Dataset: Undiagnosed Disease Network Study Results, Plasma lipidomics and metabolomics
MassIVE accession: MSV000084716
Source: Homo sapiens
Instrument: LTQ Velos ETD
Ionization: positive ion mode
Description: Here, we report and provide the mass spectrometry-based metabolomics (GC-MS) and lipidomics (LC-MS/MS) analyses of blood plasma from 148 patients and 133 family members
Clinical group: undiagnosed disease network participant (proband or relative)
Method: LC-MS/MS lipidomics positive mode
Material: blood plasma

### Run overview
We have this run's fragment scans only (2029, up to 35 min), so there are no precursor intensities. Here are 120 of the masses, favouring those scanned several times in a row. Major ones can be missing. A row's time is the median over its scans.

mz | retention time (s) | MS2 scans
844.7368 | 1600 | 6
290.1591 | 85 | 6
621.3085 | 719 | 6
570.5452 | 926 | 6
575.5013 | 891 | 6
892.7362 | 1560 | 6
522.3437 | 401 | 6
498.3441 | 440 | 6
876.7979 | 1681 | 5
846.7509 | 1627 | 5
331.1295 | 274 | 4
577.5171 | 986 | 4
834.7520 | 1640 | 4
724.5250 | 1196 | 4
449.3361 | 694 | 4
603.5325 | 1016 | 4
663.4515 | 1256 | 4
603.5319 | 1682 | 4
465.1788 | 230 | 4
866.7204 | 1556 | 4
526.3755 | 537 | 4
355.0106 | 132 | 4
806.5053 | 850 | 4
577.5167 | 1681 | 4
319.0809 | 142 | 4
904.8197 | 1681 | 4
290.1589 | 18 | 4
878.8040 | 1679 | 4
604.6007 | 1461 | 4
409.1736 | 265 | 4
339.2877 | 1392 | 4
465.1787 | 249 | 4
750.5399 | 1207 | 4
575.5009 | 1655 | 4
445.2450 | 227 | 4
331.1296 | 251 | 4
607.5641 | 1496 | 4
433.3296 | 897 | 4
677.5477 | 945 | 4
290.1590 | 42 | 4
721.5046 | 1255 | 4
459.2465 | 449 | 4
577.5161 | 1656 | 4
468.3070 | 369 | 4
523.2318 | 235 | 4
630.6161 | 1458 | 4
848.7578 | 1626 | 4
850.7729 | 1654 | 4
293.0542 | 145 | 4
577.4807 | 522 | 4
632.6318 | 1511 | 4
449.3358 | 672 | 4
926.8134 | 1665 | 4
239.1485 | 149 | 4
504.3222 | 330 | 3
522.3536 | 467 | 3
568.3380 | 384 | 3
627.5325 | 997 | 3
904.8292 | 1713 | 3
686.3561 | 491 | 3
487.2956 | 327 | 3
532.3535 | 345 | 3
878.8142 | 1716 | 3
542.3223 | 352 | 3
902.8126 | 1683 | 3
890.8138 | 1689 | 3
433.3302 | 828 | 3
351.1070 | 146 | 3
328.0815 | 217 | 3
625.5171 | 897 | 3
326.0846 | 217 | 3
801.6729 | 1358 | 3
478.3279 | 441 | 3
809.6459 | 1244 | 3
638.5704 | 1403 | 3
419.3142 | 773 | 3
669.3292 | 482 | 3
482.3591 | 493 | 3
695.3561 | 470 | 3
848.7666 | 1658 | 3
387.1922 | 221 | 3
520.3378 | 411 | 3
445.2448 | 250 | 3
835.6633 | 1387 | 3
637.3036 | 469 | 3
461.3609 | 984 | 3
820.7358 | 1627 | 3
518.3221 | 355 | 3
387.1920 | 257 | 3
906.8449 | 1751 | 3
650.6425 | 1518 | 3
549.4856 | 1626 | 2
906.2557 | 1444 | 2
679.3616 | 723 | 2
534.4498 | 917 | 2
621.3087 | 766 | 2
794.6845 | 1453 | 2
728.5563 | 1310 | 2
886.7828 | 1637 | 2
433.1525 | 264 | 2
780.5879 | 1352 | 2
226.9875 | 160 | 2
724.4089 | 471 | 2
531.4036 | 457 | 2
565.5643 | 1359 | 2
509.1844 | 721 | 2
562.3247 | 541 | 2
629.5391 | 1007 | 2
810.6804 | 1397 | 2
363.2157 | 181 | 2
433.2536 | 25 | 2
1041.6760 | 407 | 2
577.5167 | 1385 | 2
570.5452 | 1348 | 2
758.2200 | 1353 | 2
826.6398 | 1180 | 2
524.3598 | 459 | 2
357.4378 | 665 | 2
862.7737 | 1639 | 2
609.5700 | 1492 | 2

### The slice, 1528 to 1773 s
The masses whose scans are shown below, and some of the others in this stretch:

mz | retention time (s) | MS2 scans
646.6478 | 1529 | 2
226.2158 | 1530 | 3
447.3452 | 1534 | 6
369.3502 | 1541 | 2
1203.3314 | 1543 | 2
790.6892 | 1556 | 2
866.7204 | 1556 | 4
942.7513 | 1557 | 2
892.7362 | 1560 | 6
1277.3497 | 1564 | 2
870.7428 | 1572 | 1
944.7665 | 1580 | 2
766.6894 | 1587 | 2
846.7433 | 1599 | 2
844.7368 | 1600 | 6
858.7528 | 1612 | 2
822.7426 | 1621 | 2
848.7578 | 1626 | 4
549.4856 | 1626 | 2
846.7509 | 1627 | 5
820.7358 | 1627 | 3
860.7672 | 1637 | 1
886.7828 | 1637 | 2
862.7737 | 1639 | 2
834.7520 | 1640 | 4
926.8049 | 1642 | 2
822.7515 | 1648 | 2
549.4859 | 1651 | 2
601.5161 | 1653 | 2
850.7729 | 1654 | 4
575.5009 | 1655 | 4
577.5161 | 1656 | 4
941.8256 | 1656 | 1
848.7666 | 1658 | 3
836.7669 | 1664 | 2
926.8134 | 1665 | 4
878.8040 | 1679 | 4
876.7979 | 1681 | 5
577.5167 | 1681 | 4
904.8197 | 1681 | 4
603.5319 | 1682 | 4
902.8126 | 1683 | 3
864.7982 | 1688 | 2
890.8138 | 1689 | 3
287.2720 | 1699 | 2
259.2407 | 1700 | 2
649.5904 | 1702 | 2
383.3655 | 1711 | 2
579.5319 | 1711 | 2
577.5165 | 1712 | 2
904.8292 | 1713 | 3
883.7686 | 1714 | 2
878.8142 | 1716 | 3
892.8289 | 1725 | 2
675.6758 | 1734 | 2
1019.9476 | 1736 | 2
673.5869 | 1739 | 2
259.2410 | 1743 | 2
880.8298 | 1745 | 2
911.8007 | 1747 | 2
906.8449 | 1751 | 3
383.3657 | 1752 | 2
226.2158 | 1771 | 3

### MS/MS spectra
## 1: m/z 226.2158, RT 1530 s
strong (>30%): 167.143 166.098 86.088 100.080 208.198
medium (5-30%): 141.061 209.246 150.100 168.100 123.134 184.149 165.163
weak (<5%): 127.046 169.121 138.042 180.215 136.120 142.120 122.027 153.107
Best ion formula, uncertain: C14H28NO+. Much of the strong signal is not assigned to this ion.

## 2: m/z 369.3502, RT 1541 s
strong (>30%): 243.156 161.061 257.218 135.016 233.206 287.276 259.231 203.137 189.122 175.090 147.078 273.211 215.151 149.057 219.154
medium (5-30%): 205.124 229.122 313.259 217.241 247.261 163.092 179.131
Best ion formula, uncertain: C27H45+. This scan alone may not settle the call. Much of the strong signal is not assigned to this ion.

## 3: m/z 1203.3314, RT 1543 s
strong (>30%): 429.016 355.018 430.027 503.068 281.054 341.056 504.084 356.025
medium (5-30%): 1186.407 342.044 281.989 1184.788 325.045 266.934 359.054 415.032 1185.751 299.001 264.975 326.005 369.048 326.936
Likely siloxane background ion. This scan alone may not settle the call. Estimated probability 0.93.

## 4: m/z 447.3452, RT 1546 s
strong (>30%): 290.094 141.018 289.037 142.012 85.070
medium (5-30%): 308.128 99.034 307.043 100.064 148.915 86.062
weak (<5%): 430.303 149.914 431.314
Best ion formula, uncertain: C28H47O4+. This scan alone may not settle the call. Much of the strong signal is not assigned to this ion.

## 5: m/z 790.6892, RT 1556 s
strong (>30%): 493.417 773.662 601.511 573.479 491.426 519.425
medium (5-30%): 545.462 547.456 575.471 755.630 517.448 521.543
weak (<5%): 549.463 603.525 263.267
Ion formula C49H92NO6+; adduct and structure open. This scan alone may not settle the call.

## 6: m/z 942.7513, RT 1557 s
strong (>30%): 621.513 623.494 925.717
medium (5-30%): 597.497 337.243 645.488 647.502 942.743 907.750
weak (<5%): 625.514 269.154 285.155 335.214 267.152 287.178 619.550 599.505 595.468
Best ion formula, uncertain: C61H100NO6+. This scan alone may not settle the call.

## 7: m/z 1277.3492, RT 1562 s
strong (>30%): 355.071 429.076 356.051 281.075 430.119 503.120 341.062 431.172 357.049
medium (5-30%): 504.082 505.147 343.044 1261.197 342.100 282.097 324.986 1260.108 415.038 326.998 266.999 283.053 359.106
Likely siloxane background ion. This scan alone may not settle the call. Estimated probability 0.93.

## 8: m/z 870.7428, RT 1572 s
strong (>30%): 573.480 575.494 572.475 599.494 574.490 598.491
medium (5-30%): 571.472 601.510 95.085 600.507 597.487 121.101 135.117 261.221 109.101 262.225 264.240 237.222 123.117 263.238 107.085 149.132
Ion formula C55H98NO6+; adduct and structure open. The selected precursor is its M+2 isotope peak.

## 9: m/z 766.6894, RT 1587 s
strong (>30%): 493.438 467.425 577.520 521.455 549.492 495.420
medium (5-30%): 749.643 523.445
Ion formula C47H92NO6+; adduct and structure open.

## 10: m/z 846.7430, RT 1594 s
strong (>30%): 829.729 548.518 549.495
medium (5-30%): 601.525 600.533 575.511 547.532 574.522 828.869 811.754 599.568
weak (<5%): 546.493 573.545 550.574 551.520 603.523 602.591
Best ion formula, uncertain: C53H98NO6+. The selected precursor is its M+2 isotope peak.

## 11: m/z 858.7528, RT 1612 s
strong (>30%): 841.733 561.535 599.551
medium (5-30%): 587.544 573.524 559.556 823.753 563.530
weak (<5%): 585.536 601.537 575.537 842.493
Ion formula C54H100NO6+; adduct and structure open. This scan alone may not settle the call.

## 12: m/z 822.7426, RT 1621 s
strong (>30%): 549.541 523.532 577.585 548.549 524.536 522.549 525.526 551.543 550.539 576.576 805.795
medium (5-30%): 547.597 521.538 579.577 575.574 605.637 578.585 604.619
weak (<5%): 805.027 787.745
Best ion formula, uncertain: C51H98NO6+. The selected precursor is its M+2 isotope peak.

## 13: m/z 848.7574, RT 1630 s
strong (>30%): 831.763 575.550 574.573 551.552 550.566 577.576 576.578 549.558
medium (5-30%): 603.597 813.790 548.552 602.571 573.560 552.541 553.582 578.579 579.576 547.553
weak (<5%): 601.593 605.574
Ion formula C53H100NO6+; adduct and structure open. The selected precursor is its M+2 isotope peak.

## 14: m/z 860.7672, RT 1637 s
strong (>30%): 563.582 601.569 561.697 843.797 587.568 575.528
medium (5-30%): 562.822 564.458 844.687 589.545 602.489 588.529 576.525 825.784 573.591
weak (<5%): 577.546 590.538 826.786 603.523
Best ion formula, uncertain: C54H102NO6+.

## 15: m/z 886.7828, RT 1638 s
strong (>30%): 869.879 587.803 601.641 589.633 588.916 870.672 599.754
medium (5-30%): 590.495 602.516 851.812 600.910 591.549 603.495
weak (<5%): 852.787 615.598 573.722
Best ion formula, uncertain: C56H104NO6+. Much of the strong signal is not assigned to this ion.

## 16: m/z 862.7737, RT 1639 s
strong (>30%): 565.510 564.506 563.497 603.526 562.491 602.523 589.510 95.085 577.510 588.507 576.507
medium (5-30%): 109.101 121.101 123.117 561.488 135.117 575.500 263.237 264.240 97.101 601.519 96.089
Best ion formula, uncertain: C54H102NO6+. The selected precursor is its M+2 isotope peak.

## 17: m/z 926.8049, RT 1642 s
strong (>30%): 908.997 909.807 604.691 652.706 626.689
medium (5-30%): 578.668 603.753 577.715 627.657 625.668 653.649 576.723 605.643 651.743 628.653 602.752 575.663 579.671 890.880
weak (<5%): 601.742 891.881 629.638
Best ion formula, uncertain: C59H106NO6+. The selected precursor is its M+2 isotope peak.

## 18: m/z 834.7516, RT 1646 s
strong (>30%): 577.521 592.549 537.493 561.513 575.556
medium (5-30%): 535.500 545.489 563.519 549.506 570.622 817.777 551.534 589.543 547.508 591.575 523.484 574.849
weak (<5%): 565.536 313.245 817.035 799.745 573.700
Best ion formula, uncertain: C52H100NO6+.

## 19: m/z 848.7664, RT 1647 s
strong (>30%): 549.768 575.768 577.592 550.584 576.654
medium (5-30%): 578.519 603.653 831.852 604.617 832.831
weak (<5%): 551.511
Best ion formula, uncertain: C53H102NO6+.

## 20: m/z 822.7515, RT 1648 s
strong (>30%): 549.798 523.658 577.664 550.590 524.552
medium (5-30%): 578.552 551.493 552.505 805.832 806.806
Best ion formula, uncertain: C51H100NO6+.

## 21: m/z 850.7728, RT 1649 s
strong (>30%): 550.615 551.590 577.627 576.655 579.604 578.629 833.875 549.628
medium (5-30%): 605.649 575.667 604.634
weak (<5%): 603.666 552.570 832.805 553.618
Best ion formula, uncertain: C53H102NO6+. The selected precursor is its M+2 isotope peak.

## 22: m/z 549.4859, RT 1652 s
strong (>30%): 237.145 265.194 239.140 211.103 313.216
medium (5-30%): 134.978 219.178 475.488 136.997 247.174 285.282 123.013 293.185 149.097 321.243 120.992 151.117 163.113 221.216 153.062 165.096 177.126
Ion formula C35H65O4+; adduct and structure open. This scan alone may not settle the call.

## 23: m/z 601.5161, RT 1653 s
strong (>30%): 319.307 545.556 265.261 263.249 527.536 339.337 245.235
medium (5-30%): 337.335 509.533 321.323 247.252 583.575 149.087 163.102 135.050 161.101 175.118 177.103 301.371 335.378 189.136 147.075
Best ion formula, uncertain: C39H69O4+. This scan alone may not settle the call. Much of the strong signal is not assigned to this ion.

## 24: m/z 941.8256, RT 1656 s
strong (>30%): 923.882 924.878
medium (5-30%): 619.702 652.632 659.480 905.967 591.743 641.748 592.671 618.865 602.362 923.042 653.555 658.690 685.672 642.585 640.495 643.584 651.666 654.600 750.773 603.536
Best ion formula, uncertain: C59H109N2O6+. This ion alone may not settle the call.

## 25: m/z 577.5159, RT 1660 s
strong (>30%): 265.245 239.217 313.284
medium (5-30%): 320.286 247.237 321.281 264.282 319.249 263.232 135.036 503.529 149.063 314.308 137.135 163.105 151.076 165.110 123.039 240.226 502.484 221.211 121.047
Ion formula C37H69O4+; adduct and structure open. This scan alone may not settle the call.

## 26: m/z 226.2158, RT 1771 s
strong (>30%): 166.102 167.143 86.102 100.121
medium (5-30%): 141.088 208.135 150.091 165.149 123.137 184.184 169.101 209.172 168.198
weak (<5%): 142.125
Neutral losses: C3H9N to 167.143. Low-mass fragments fit 167.143 C11H19O+. No confident formula. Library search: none.

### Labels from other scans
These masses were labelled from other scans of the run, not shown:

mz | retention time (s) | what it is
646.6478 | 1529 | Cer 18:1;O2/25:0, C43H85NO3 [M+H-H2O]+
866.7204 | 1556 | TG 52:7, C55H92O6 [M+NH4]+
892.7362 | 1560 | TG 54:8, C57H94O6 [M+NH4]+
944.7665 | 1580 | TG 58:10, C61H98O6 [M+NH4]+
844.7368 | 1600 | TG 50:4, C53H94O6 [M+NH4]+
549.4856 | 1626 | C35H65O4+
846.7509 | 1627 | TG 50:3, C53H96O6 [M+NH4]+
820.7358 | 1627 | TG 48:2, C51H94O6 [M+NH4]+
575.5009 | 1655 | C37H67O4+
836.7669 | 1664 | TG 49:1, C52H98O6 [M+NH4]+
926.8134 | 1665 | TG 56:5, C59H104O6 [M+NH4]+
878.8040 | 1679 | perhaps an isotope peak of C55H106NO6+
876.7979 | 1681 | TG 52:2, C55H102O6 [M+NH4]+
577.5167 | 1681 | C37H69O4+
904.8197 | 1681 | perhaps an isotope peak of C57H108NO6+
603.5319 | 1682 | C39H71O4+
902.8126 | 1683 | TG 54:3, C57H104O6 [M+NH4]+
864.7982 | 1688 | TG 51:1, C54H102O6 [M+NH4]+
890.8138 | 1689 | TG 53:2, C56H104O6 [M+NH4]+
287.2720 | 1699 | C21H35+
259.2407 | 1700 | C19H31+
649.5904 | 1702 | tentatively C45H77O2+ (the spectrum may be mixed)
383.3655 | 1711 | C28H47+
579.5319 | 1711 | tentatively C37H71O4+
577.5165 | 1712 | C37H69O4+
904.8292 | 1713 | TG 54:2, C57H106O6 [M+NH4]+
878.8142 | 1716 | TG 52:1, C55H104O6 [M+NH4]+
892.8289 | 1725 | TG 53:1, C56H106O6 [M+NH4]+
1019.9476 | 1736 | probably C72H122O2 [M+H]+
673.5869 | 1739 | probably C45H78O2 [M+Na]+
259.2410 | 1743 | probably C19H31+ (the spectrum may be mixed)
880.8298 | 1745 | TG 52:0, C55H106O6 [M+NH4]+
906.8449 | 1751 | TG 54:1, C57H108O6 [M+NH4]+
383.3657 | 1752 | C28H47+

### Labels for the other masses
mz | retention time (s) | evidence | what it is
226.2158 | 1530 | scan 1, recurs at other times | tentatively C14H28NO+ (the spectrum may be mixed) (perhaps background, or a peak's tail)
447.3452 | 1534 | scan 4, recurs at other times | tentatively C28H47O4+ (the spectrum may be mixed) (perhaps background, or a peak's tail)
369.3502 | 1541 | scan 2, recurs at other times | tentatively C27H45+ (the spectrum may be mixed) (perhaps background, or a peak's tail)
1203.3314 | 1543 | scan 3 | probably a siloxane background ion
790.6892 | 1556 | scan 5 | probably C49H92NO6+
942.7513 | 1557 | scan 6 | tentatively C61H100NO6+
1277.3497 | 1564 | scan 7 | probably a siloxane background ion
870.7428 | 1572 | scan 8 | perhaps an isotope peak of C55H98NO6+
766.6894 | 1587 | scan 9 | probably C47H92NO6+
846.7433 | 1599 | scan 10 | perhaps an isotope peak of C53H98NO6+
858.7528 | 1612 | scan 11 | probably C54H100NO6+
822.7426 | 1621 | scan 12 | perhaps an isotope peak of C51H98NO6+
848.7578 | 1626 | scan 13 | perhaps an isotope peak of C53H100NO6+
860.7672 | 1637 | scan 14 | tentatively C54H102NO6+
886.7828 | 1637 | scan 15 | tentatively C56H104NO6+ (the spectrum may be mixed)
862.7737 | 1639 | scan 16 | perhaps an isotope peak of C54H102NO6+
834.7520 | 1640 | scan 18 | tentatively C52H100NO6+
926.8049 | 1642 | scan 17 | perhaps an isotope peak of C59H106NO6+
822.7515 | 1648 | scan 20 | tentatively C51H100NO6+
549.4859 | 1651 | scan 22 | probably C35H65O4+
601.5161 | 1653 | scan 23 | tentatively C39H69O4+ (the spectrum may be mixed)
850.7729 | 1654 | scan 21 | perhaps an isotope peak of C53H102NO6+
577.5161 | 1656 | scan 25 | probably C37H69O4+
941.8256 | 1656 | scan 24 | tentatively C59H109N2O6+
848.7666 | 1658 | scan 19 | tentatively C53H102NO6+
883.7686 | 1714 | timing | probably [M+Na]+ of the molecule that gives 878.8142 (TG 52:1)
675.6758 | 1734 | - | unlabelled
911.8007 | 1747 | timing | probably [M+Na]+ of the molecule that gives 906.8449 (TG 54:1)
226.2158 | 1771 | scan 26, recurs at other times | unlabelled (perhaps background, or a peak's tail)

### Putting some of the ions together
- At 1716 s, 2 masses probably come from one molecule, TG 52:1 (C55H104O6): 878.8142 [M+NH4]+ and 883.7686 [M+Na]+.
- At 1751 s, 2 masses probably come from one molecule, TG 54:1 (C57H108O6): 906.8449 [M+NH4]+ and 911.8007 [M+Na]+.